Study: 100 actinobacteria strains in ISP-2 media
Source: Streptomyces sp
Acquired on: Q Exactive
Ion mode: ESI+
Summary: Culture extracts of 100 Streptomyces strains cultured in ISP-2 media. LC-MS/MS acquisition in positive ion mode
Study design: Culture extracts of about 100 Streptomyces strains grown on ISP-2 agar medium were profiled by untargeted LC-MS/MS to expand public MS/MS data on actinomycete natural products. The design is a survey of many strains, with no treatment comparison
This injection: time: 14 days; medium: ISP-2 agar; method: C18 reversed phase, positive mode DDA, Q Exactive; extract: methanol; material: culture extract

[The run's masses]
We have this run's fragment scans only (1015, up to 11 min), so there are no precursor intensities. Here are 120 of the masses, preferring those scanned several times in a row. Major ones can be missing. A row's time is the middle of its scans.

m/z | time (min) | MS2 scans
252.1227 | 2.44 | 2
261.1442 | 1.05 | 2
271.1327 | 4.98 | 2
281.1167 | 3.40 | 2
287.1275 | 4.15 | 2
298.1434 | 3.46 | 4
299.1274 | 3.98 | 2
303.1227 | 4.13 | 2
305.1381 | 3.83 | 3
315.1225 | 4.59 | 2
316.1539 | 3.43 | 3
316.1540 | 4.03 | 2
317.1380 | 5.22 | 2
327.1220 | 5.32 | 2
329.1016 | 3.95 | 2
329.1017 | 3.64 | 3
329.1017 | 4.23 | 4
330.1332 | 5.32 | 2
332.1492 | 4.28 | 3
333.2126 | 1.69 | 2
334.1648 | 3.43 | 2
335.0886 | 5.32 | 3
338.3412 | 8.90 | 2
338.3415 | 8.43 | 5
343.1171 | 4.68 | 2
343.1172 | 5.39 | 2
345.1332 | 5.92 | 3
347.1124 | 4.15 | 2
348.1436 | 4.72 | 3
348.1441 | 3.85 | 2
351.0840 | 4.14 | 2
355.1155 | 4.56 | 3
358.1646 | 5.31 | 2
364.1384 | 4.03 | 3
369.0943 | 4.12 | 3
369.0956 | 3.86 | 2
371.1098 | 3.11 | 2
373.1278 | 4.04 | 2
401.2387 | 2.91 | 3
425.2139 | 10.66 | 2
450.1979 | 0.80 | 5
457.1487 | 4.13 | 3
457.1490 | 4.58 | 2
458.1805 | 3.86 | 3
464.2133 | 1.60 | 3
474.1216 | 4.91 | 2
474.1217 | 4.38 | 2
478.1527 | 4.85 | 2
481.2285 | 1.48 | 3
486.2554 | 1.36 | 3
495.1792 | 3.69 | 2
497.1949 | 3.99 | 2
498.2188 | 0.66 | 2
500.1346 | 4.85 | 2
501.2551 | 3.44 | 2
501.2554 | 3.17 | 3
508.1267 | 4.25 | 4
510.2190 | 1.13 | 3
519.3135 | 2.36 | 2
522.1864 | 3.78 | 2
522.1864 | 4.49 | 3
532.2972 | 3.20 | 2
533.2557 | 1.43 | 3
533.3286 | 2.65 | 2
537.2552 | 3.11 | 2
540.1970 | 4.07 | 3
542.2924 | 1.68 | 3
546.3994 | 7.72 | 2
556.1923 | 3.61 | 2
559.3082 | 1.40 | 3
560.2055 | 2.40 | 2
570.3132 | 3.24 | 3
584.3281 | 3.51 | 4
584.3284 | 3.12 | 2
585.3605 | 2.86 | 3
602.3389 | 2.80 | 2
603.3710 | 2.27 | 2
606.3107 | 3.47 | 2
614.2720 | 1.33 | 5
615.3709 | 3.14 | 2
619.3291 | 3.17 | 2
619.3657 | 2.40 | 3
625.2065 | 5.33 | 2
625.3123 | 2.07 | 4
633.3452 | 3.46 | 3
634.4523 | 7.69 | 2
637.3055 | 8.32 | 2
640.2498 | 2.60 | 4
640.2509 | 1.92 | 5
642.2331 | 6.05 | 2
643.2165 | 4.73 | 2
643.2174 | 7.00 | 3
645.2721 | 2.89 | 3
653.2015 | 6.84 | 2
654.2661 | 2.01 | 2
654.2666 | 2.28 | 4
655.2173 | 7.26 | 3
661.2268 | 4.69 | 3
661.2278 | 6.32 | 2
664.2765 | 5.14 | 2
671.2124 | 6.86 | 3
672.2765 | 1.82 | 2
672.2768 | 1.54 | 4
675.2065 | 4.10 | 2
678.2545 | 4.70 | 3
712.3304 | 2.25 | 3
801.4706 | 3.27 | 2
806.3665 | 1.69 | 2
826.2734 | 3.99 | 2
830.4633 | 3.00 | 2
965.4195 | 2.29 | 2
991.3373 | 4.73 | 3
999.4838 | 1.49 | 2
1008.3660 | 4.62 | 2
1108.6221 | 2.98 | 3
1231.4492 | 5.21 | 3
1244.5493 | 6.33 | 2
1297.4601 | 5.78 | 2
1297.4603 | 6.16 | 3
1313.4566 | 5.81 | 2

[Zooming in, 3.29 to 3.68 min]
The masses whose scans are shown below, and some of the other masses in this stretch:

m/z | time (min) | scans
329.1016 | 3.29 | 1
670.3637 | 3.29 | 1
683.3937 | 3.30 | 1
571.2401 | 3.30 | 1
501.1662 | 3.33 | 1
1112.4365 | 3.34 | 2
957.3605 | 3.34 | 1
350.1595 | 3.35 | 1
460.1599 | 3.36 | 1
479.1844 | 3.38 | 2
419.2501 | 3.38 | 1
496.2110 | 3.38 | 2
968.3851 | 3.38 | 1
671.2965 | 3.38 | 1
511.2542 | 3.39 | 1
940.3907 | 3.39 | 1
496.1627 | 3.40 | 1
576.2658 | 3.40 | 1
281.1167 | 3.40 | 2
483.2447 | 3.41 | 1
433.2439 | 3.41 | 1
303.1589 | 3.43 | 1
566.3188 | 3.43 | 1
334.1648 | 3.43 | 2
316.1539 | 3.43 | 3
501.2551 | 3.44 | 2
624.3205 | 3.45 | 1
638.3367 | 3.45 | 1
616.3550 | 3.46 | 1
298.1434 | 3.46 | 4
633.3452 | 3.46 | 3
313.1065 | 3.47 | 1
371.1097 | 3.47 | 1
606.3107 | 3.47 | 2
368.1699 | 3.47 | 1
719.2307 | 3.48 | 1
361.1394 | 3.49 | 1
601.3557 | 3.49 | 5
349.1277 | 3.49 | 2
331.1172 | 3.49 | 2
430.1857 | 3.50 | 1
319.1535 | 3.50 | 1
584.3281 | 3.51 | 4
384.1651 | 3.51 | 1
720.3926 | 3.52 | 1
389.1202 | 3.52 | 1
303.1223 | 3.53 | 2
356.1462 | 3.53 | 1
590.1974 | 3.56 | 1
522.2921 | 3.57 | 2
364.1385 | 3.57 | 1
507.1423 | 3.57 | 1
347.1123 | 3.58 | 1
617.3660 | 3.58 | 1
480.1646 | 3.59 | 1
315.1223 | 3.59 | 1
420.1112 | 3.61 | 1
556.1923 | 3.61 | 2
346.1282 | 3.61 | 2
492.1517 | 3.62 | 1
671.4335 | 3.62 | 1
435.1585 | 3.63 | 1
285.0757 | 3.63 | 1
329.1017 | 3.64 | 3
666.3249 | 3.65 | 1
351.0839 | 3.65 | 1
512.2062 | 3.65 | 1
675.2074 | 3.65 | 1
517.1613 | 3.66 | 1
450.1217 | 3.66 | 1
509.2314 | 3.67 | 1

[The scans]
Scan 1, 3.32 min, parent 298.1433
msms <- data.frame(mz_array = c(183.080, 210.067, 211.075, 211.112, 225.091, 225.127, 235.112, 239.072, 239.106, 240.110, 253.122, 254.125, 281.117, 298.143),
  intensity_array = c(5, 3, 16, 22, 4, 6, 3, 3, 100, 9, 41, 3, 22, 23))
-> Ion formula C18H20NO3+; adduct and structure open. Confidence 1.00.
Peaks: 298.143 precursor; 281.117 C18H17O3+ (NH3 lost); 253.122 C17H17O2+ (CH3NO lost); 239.106 C16H15O2+ (C2H5NO lost); 225.127 C16H17O+ (C2H3NO2 lost); 211.112 C15H15O+ (C3H5NO2 lost); 211.075 C14H11O2+ (C4H9NO lost); 183.080 C13H11O+

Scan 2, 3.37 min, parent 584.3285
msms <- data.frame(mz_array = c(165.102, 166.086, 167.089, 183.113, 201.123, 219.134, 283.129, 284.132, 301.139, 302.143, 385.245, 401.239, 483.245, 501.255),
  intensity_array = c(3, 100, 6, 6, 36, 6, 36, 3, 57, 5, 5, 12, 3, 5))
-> Ion formula C27H46N5O9+; adduct and structure open. Confidence 0.97.
Peaks: 501.255 C22H37N4O9+ (C5H9N lost); 401.239 C18H33N4O6+; 301.139 C13H21N2O6+; 283.129 C13H19N2O5+; 219.134 C9H19N2O4+; 201.123 C9H17N2O3+; 183.113 C9H15N2O2+; 166.086 C9H12NO2+

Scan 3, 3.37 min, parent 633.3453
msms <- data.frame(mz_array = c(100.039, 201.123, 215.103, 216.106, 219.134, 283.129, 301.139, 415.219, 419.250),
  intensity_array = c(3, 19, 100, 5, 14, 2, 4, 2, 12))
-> C27H49N6O11+; most likely C27H48N6O11 as [M+H]+. No structure assigned. Confidence 0.97. Likely class: Fatty Acyls.
Chance of each structure for C27H48N6O11 [M+H]+: O=C(O)CCC(=O)NCCCCCN(O)C(=O)CCC(=O)NCCCCCN(O)C(=O)CCC(=O)NCCCCC[N+](=O)[O-] (in silico) 0.14; CC(=O)N(O)CCCNC(=O)CCC(=O)N(O)CCCCCNC(=O)CCC(=O)N(O)CCCCCNC(=O)CCC(=O)O (in silico) 0.03; something else 0.83
Peaks: 419.250 C18H35N4O7+; 219.134 C9H19N2O4+; 215.103 C9H15N2O4+; 201.123 C9H17N2O3+

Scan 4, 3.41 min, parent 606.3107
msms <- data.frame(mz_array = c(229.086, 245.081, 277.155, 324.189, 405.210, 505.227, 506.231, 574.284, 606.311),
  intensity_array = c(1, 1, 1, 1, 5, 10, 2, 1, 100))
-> Ion formula C27H45N5NaO9+; adduct and structure open. This ion alone may not settle the call. Confidence 0.98.
Peaks: 606.311 precursor; 574.284 C26H41N5NaO8+ (CH4O lost); 277.155 C15H21N2O3+; 229.086 C14H13O3+

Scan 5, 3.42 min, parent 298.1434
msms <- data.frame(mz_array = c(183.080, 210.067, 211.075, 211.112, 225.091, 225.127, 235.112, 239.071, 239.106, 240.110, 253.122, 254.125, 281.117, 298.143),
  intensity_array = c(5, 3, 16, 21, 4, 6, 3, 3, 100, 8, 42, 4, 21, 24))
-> Ion formula C18H20NO3+; adduct and structure open. Confidence 1.00.
Peaks: 298.143 precursor; 281.117 C18H17O3+ (NH3 lost); 253.122 C17H17O2+ (CH3NO lost); 239.106 C16H15O2+ (C2H5NO lost); 225.127 C16H17O+ (C2H3NO2 lost); 225.091 C15H13O2+ (C3H7NO lost); 211.112 C15H15O+ (C3H5NO2 lost); 211.075 C14H11O2+ (C4H9NO lost); 183.080 C13H11O+

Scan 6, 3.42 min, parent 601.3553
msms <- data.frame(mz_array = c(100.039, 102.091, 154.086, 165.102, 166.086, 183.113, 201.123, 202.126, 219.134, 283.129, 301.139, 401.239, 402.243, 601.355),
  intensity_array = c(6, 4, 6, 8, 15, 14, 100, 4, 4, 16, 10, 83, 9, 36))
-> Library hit: deferrioxamine E; C27H48N6O9; [M+H]+; O=C1CCC(=O)N(O)CCCCCNC(=O)CCC(=O)N(O)CCCCCNC(=O)CCC(=O)N(O)CCCCCN1. (Phenylpropanoids and polyketides / Macrolactams).
Peaks: 601.355 precursor; 401.239 C18H33N4O6+; 283.129 C13H19N2O5+; 219.134 C9H19N2O4+; 201.123 C9H17N2O3+; 183.113 C9H15N2O2+; 166.086 C9H12NO2+; 165.102 C9H13N2O+; 154.086 C8H12NO2+; 102.091 C5H12NO+; 100.039 C4H6NO2+

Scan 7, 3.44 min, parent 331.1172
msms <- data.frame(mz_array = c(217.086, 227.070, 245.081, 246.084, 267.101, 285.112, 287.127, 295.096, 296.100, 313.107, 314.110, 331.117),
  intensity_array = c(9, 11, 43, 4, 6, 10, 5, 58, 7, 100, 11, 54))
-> Ion formula C18H19O6+; adduct and structure open. Confidence 0.99.
Peaks: 331.117 precursor; 313.107 C18H17O5+ (H2O lost); 295.096 C18H15O4+ (2 H2O lost); 287.127 C17H19O4+ (CO2 lost); 285.112 C17H17O4+ (CH2O2 lost); 267.101 C17H15O3+ (CH2O2 + H2O lost); 245.081 C14H13O4+ (C4H6O2 lost); 227.070 C14H11O3+; 217.086 C13H13O3+

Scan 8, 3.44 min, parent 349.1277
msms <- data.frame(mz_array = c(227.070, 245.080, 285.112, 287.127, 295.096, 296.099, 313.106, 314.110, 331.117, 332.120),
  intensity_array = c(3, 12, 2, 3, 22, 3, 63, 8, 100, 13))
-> C18H21O7+; most likely C18H20O7 as [M+H]+. No structure assigned. Confidence 0.98.
Chance of each structure for C18H20O7 [M+H]+: 15-O-desmethyl-(5Z)-7-oxozeaenol, CC1CC=CC(=O)C(O)C(O)CC=Cc2cc(O)cc(O)c2C(=O)O1 0.10; something else 0.90
Peaks: 331.117 C18H19O6+ (H2O lost); 313.106 C18H17O5+ (2 H2O lost); 295.096 C18H15O4+ (3 H2O lost); 245.080 C14H13O4+

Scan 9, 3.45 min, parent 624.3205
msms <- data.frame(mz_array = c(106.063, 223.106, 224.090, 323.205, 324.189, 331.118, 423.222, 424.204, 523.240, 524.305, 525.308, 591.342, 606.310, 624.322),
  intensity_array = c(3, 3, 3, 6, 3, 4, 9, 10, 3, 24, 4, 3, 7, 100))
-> C27H47N5NaO10+; most likely C27H47N5O10 as [M+Na]+. No structure assigned. Confidence 0.93.
Chance of each structure for C27H47N5O10 [M+Na]+: O=C1CCC(=O)N(O)CCCCCNC(=O)CCC(=O)N(O)CCCCCOC(=O)CCC(=O)N(O)CCCCCN1 0.46; something else 0.54
Peaks: 624.322 precursor; 606.310 C27H45N5NaO9+ (H2O lost); 524.305 C23H43N5NaO7+; 523.240 C24H35N4O9+; 324.189 C14H27N3NaO4+; 223.106 C9H16N2NaO3+; 106.063 C5H9NNa+

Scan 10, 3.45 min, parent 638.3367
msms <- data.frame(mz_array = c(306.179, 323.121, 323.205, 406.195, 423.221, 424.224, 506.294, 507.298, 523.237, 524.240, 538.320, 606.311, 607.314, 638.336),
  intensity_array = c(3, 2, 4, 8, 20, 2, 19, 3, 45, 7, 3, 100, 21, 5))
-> C28H49N5NaO10+; most likely C28H49N5O10 as [M+Na]+. No structure assigned. This ion alone may not settle the call. Confidence 0.72.
Peaks: 638.336 precursor; 606.311 C27H45N5NaO9+ (CH4O lost); 523.237 C22H36N4NaO9+; 506.294 C23H41N5NaO6+

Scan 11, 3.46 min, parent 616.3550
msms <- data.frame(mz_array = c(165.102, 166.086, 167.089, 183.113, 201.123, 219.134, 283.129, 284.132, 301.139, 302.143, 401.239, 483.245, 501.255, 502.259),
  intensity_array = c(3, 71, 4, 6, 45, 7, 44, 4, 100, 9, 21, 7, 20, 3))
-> Elutes with scan 10, and together they fit one molecule, C28H49N5O10, as [M+Na]+ there and [M+H]+ here. So this ion is probably C28H50N5O10+.
Peaks: 501.255 C22H37N4O9+; 483.245 C22H35N4O8+; 301.139 C13H21N2O6+; 283.129 C13H19N2O5+; 219.134 C9H19N2O4+; 201.123 C9H17N2O3+; 183.113 C9H15N2O2+; 166.086 C9H12NO2+

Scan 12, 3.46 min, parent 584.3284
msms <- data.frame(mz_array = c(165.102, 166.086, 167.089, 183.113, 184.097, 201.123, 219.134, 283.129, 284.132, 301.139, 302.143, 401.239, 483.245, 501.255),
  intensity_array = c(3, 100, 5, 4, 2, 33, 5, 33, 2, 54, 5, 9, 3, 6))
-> Ion formula C27H46N5O9+; adduct and structure open. Confidence 0.97.
Peaks: 501.255 C22H37N4O9+ (C5H9N lost); 401.239 C18H33N4O6+; 301.139 C13H21N2O6+; 283.129 C13H19N2O5+; 219.134 C9H19N2O4+; 201.123 C9H17N2O3+; 183.113 C9H15N2O2+; 166.086 C9H12NO2+

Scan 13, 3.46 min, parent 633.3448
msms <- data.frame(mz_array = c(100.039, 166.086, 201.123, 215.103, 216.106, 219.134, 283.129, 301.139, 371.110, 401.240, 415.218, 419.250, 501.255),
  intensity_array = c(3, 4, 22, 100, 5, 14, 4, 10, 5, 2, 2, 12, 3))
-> C27H49N6O11+; most likely C27H48N6O11 as [M+H]+. No structure assigned. Confidence 0.97. Likely class: Fatty Acyls.
Chance of each structure for C27H48N6O11 [M+H]+: O=C(O)CCC(=O)NCCCCCN(O)C(=O)CCC(=O)NCCCCCN(O)C(=O)CCC(=O)NCCCCC[N+](=O)[O-] (in silico) 0.14; CC(=O)N(O)CCCNC(=O)CCC(=O)N(O)CCCCCNC(=O)CCC(=O)N(O)CCCCCNC(=O)CCC(=O)O (in silico) 0.03; something else 0.83
Peaks: 419.250 C18H35N4O7+; 219.134 C9H19N2O4+; 215.103 C9H15N2O4+; 201.123 C9H17N2O3+

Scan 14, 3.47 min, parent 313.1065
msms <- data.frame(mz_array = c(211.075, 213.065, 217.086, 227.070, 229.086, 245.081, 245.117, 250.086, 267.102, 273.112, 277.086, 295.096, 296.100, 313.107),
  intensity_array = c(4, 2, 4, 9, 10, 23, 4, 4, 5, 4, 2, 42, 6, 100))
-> Ion formula C18H17O5+; adduct and structure open. Confidence 0.99.
Peaks: 313.107 precursor; 295.096 C18H15O4+ (H2O lost); 277.086 C18H13O3+ (2 H2O lost); 267.102 C17H15O3+ (CH2O2 lost); 245.081 C14H13O4+ (C4H4O lost); 229.086 C14H13O3+ (C4H4O2 lost); 227.070 C14H11O3+ (C4H6O2 lost); 217.086 C13H13O3+ (C5H4O2 lost); 211.075 C14H11O2+

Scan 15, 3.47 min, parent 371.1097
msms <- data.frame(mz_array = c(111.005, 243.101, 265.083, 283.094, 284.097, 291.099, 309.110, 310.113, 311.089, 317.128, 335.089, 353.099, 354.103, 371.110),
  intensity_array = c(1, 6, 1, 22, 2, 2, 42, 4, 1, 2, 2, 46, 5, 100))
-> Comes out with scan 8, and together they fit one molecule, C18H20O7, as [M+H]+ there and [M+Na]+ here. So this ion is probably C18H20NaO7+.
Peaks: 371.110 precursor; 353.099 C18H18NaO6+ (H2O lost); 309.110 C17H18NaO4+ (CH2O3 lost); 283.094 C15H16NaO4+ (C3H4O3 lost); 243.101 C15H15O3+

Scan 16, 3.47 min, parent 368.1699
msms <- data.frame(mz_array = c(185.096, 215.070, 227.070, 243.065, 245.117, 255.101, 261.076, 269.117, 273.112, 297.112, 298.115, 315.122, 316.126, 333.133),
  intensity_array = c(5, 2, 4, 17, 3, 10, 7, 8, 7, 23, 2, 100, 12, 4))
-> Ion formula C18H26NO7+; adduct and structure open. Confidence 0.94.
Peaks: 333.133 C18H21O6+ (H2O + NH3 lost); 315.122 C18H19O5+ (2 H2O + NH3 lost); 297.112 C18H17O4+; 273.112 C16H17O4+; 269.117 C17H17O3+; 255.101 C16H15O3+; 185.096 C13H13O+

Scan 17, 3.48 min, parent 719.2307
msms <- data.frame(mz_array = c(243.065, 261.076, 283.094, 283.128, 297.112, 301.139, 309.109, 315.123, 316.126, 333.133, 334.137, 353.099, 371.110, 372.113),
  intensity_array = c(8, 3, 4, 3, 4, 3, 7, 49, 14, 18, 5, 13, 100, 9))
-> Elutes with scan 8, and together they fit one molecule, C18H20O7, as [M+H]+ there and [2M+Na]+ here. That would make the ion C36H40NaO14+.
Peaks: 371.110 C18H20NaO7+; 353.099 C18H18NaO6+; 333.133 C18H21O6+; 315.123 C18H19O5+; 309.109 C17H18NaO4+; 297.112 C18H17O4+; 283.094 C15H16NaO4+; 243.065 C14H11O4+

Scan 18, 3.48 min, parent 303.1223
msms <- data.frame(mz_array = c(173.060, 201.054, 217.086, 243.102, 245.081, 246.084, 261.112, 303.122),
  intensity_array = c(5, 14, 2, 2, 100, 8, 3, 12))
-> C17H19O5+; most likely C17H18O5 as [M+H]+. No structure assigned. Confidence 0.85.
Peaks: 303.122 precursor; 245.081 C14H13O4+ (C3H6O lost); 201.054 C12H9O3+; 173.060 C11H9O2+

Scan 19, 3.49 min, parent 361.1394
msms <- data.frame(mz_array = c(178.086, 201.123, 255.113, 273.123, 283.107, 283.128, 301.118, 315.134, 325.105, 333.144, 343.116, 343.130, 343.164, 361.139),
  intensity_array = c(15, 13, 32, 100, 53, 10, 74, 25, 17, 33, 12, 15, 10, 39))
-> C18H21N2O6+; most likely C18H20N2O6 as [M+H]+. No structure assigned. Confidence 0.93.
Chance of each structure for C18H20N2O6 [M+H]+: CC1=C(CCC(=O)O)C(=Cc2[nH]c(C=O)c(C)c2CCC(=O)O)NC1=O (in silico) 0.09; Cc1c(-c2[nH]c(C=O)c(CCC(=O)O)c2C)[nH]c(C=O)c1CCC(=O)O (in silico) 0.03; Cc1c(C=O)[nH]c(-c2[nH]c(C=O)c(C)c2CCC(=O)O)c1CCC(=O)O (in silico) 0.03; something else 0.85
Peaks: 361.139 precursor; 333.144 C17H21N2O5+ (CO lost); 315.134 C17H19N2O4+ (CH2O2 lost); 301.118 C16H17N2O4+ (C2H4O2 lost); 283.107 C16H15N2O3+ (C2H6O3 lost); 273.123 C15H17N2O3+ (C3H4O3 lost); 255.113 C15H15N2O2+; 178.086 C10H12NO2+

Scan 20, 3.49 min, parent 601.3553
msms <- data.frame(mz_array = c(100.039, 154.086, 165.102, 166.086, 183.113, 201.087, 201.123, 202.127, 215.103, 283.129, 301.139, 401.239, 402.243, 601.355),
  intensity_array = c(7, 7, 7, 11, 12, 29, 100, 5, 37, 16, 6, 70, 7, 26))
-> Formula C27H48N6O9, ion [M+H]+. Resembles deferrioxamine E (O=C1CCC(=O)N(O)CCCCCNC(=O)CCC(=O)N(O)CCCCCNC(=O)CCC(=O)N(O)CCCCCN1) but not peak for peak; possibly an isomer. Compound class: Phenylpropanoids and polyketides / Macrolactams.
Peaks: 601.355 precursor; 401.239 C18H33N4O6+; 283.129 C13H19N2O5+; 201.123 C9H17N2O3+; 183.113 C9H15N2O2+; 166.086 C9H12NO2+; 165.102 C9H13N2O+; 154.086 C8H12NO2+; 100.039 C4H6NO2+

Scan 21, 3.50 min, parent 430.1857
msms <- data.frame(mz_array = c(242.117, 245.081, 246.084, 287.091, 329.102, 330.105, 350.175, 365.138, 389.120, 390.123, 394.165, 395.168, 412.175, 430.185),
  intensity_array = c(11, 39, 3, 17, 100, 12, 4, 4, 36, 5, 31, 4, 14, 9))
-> Tentative composition C23H28NO7+. Confidence 0.81.
Peaks: 430.185 precursor; 412.175 C23H26NO6+ (H2O lost); 394.165 C23H24NO5+ (2 H2O lost); 329.102 C18H17O6+; 287.091 C16H15O5+; 245.081 C14H13O4+; 242.117 C15H16NO2+

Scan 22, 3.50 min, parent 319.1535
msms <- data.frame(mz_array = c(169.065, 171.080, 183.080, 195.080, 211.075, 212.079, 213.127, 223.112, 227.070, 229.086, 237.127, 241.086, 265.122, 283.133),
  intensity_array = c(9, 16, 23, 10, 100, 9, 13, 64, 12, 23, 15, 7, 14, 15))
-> C18H23O5+; most likely C18H22O5 as [M+H]+. No structure assigned. Confidence 0.99.
Peaks: 283.133 C18H19O3+ (2 H2O lost); 265.122 C18H17O2+ (3 H2O lost); 241.086 C15H13O3+; 237.127 C17H17O+; 229.086 C14H13O3+ (C4H10O2 lost); 223.112 C16H15O+; 213.127 C15H17O+; 183.080 C13H11O+; 171.080 C12H11O+; 169.065 C12H9O+

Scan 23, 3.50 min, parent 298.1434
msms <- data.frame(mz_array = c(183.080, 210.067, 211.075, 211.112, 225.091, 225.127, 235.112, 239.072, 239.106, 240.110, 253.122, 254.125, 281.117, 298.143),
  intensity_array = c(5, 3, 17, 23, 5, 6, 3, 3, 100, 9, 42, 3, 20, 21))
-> Ion formula C18H20NO3+; adduct and structure open. Confidence 1.00.
Peaks: 298.143 precursor; 281.117 C18H17O3+ (NH3 lost); 253.122 C17H17O2+ (CH3NO lost); 239.106 C16H15O2+ (C2H5NO lost); 225.127 C16H17O+ (C2H3NO2 lost); 225.091 C15H13O2+ (C3H7NO lost); 211.112 C15H15O+ (C3H5NO2 lost); 211.075 C14H11O2+ (C4H9NO lost); 183.080 C13H11O+

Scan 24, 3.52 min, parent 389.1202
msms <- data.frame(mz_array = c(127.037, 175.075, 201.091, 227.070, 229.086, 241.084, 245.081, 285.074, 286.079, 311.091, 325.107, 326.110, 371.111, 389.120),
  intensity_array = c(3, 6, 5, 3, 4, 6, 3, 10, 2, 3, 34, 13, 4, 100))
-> Tentative composition C18H22NaO8+. This ion alone may not settle the call.

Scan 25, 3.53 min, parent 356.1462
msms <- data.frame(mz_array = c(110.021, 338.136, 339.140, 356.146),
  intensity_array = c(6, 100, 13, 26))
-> Tentative composition C18H23NNaO5+. Confidence 0.75.
Peaks: 356.146 precursor; 338.136 C18H21NNaO4+ (H2O lost); 110.021 C3H5NNaO2+

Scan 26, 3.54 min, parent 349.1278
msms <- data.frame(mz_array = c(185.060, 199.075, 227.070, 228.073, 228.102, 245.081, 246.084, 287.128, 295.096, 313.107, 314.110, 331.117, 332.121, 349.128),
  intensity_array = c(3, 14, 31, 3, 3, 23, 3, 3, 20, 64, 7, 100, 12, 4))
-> C18H21O7+; most likely C18H20O7 as [M+H]+. No structure assigned. Confidence 0.97.
Chance of each structure for C18H20O7 [M+H]+: 15-O-desmethyl-(5Z)-7-oxozeaenol, CC1CC=CC(=O)C(O)C(O)CC=Cc2cc(O)cc(O)c2C(=O)O1 0.19; something else 0.81
Peaks: 349.128 precursor; 331.117 C18H19O6+ (H2O lost); 313.107 C18H17O5+ (2 H2O lost); 295.096 C18H15O4+ (3 H2O lost); 245.081 C14H13O4+; 227.070 C14H11O3+; 199.075 C13H11O2+

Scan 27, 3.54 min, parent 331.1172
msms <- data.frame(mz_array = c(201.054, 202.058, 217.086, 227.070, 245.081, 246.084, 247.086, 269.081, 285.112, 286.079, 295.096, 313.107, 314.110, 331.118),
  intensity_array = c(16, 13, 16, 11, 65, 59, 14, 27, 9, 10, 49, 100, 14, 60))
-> Ion formula C18H19O6+; adduct and structure open. Confidence 0.99.
Peaks: 331.118 precursor; 313.107 C18H17O5+ (H2O lost); 295.096 C18H15O4+ (2 H2O lost); 285.112 C17H17O4+ (CH2O2 lost); 269.081 C16H13O4+ (C2H6O2 lost); 245.081 C14H13O4+ (C4H6O2 lost); 227.070 C14H11O3+; 217.086 C13H13O3+; 201.054 C12H9O3+

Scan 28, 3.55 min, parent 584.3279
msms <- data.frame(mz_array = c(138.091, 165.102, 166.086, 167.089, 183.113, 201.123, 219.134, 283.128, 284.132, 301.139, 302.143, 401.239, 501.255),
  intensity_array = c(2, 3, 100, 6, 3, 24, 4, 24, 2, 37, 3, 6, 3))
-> Ion formula C27H46N5O9+; adduct and structure open. Confidence 0.97.
Peaks: 401.239 C18H33N4O6+; 301.139 C13H21N2O6+; 283.128 C13H19N2O5+; 201.123 C9H17N2O3+; 166.086 C9H12NO2+

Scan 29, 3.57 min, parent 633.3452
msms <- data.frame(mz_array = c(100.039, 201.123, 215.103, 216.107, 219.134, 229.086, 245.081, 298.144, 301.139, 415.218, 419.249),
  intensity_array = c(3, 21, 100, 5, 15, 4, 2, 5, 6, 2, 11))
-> C27H49N6O11+; most likely C27H48N6O11 as [M+H]+. No structure assigned. Confidence 0.97. Likely class: Fatty Acyls.
Chance of each structure for C27H48N6O11 [M+H]+: O=C(O)CCC(=O)NCCCCCN(O)C(=O)CCC(=O)NCCCCCN(O)C(=O)CCC(=O)NCCCCC[N+](=O)[O-] (in silico) 0.14; CC(=O)N(O)CCCNC(=O)CCC(=O)N(O)CCCCCNC(=O)CCC(=O)N(O)CCCCCNC(=O)CCC(=O)O (in silico) 0.03; something else 0.83
Peaks: 419.249 C18H35N4O7+; 298.144 C18H20NO3+; 229.086 C14H13O3+; 219.134 C9H19N2O4+; 215.103 C9H15N2O4+; 201.123 C9H17N2O3+

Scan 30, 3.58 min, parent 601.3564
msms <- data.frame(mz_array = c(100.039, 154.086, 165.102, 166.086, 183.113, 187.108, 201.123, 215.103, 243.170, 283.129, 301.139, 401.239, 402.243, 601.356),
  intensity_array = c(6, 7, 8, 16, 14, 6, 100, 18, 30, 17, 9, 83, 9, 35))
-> [M+H]+ of C27H48N6O9. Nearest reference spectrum deferrioxamine E, C1(=O)CCC(=O)N(O)CCCCCNC(=O)CCC(=O)N(O)CCCCCNC(=O)CCC(=O)N(O)CCCCCN1; the fit is partial, so an isomer is as likely. (Phenylpropanoids and polyketides / Macrolactams).
Peaks: 601.356 precursor; 401.239 C18H33N4O6+; 201.123 C9H17N2O3+; 183.113 C9H15N2O2+; 166.086 C9H12NO2+; 165.102 C9H13N2O+; 154.086 C8H12NO2+; 100.039 C4H6NO2+

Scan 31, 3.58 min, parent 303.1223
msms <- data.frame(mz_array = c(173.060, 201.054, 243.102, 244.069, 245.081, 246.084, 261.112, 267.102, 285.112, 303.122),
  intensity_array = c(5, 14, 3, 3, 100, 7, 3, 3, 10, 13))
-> C17H19O5+; most likely C17H18O5 as [M+H]+. No structure assigned. Confidence 0.85.
Peaks: 303.122 precursor; 285.112 C17H17O4+ (H2O lost); 245.081 C14H13O4+ (C3H6O lost); 201.054 C12H9O3+; 173.060 C11H9O2+

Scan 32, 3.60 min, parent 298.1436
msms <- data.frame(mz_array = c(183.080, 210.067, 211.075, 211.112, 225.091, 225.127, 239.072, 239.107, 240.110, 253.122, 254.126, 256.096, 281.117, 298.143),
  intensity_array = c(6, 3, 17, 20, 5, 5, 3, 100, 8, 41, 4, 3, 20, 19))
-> Ion formula C18H20NO3+; adduct and structure open. Confidence 1.00.
Peaks: 298.143 precursor; 281.117 C18H17O3+ (NH3 lost); 253.122 C17H17O2+ (CH3NO lost); 239.107 C16H15O2+ (C2H5NO lost); 225.127 C16H17O+ (C2H3NO2 lost); 225.091 C15H13O2+ (C3H7NO lost); 211.112 C15H15O+ (C3H5NO2 lost); 211.075 C14H11O2+ (C4H9NO lost); 183.080 C13H11O+

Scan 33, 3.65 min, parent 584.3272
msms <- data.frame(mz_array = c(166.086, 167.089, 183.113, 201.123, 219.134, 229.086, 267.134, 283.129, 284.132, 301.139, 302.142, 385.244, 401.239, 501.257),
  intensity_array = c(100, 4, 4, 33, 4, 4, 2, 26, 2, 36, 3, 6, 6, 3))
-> Ion formula C27H46N5O9+; adduct and structure open. Confidence 0.97.
Peaks: 401.239 C18H33N4O6+; 301.139 C13H21N2O6+; 283.129 C13H19N2O5+; 229.086 C14H13O3+; 219.134 C9H19N2O4+; 201.123 C9H17N2O3+; 183.113 C9H15N2O2+; 166.086 C9H12NO2+

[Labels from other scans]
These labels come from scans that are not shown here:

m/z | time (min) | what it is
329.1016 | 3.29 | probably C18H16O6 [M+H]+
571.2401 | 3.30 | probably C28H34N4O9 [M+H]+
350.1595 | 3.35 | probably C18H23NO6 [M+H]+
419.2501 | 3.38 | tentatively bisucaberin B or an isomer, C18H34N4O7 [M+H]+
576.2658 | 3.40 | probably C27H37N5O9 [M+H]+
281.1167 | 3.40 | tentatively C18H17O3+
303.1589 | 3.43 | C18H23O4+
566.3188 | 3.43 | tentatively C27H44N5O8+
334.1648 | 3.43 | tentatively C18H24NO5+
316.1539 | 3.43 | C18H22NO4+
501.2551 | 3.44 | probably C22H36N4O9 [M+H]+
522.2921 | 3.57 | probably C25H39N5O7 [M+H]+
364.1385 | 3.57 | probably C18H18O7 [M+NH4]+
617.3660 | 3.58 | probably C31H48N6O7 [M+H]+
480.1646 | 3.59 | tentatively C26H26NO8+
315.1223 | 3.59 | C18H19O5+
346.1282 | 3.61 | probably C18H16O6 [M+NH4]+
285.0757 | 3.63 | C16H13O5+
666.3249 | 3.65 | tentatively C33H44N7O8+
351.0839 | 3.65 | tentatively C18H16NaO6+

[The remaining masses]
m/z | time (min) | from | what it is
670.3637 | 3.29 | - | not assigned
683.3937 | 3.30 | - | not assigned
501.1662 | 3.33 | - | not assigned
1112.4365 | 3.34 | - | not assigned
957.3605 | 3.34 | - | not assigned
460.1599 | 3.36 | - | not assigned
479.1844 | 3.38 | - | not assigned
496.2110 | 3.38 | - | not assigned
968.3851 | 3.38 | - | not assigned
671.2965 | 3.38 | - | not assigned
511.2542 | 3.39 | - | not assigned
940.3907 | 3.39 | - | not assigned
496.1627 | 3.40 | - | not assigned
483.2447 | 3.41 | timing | probably [M+H-H2O]+ of the molecule that gives 501.2551 (C22H36N4O9)
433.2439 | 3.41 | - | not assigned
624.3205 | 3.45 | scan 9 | probably C27H47N5O10 [M+Na]+
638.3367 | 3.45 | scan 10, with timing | probably [M+Na]+ of the molecule that gives 616.3550 (C28H49N5O10)
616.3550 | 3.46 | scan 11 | probably C28H49N5O10 [M+H]+
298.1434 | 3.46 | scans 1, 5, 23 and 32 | C18H20NO3+
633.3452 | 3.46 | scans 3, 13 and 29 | probably C27H48N6O11 [M+H]+
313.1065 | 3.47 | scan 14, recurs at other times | C18H17O5+ (perhaps background, or a peak's tail)
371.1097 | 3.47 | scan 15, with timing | probably [M+Na]+ of the molecule that gives 349.1277 (C18H20O7)
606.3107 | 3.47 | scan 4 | probably C27H45N5NaO9+
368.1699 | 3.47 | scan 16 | C18H26NO7+
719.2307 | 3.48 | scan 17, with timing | probably [2M+Na]+ of the molecule that gives 349.1277 (C18H20O7)
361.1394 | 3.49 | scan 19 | probably C18H20N2O6 [M+H]+
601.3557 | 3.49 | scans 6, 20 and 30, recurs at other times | putatively deferrioxamine E, C27H48N6O9 [M+H]+ (perhaps background, or a peak's tail)
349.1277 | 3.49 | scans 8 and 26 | probably C18H20O7 [M+H]+
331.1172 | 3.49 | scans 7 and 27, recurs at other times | C18H19O6+ (perhaps background, or a peak's tail)
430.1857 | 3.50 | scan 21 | tentatively C23H28NO7+
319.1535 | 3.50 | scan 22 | probably C18H22O5 [M+H]+
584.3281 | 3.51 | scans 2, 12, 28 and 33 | C27H46N5O9+
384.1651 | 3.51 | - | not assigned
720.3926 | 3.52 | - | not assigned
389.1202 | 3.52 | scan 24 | tentatively C18H22NaO8+
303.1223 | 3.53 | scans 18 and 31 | probably C17H18O5 [M+H]+
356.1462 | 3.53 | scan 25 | tentatively C18H23NNaO5+
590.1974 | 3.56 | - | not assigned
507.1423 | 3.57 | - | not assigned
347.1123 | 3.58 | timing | probably [M+H]+ of the molecule that gives 364.1385 (C18H18O7)
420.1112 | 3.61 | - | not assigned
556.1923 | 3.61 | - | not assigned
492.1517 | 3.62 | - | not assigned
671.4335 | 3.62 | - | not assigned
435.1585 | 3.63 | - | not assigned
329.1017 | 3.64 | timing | probably [M+H-H2O]+ of the molecule that gives 364.1385 (C18H18O7)
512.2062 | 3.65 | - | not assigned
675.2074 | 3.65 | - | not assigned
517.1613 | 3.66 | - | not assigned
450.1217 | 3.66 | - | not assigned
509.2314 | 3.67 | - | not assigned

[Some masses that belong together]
- At 3.44 min, 2 masses probably come from one molecule, C22H36N4O9: 501.2551 [M+H]+ and 483.2447 [M+H-H2O]+.
- At 3.46 min, 2 masses probably come from one molecule, C28H49N5O10: 616.3550 [M+H]+ and 638.3367 [M+Na]+.
- At 3.49 min, 3 masses probably come from one molecule, C18H20O7: 349.1277 [M+H]+, 371.1097 [M+Na]+ and 719.2307 [2M+Na]+.
- At 3.57 min, 3 masses probably come from one molecule, C18H18O7: 364.1385 [M+NH4]+, 347.1123 [M+H]+ and 329.1017 [M+H-H2O]+.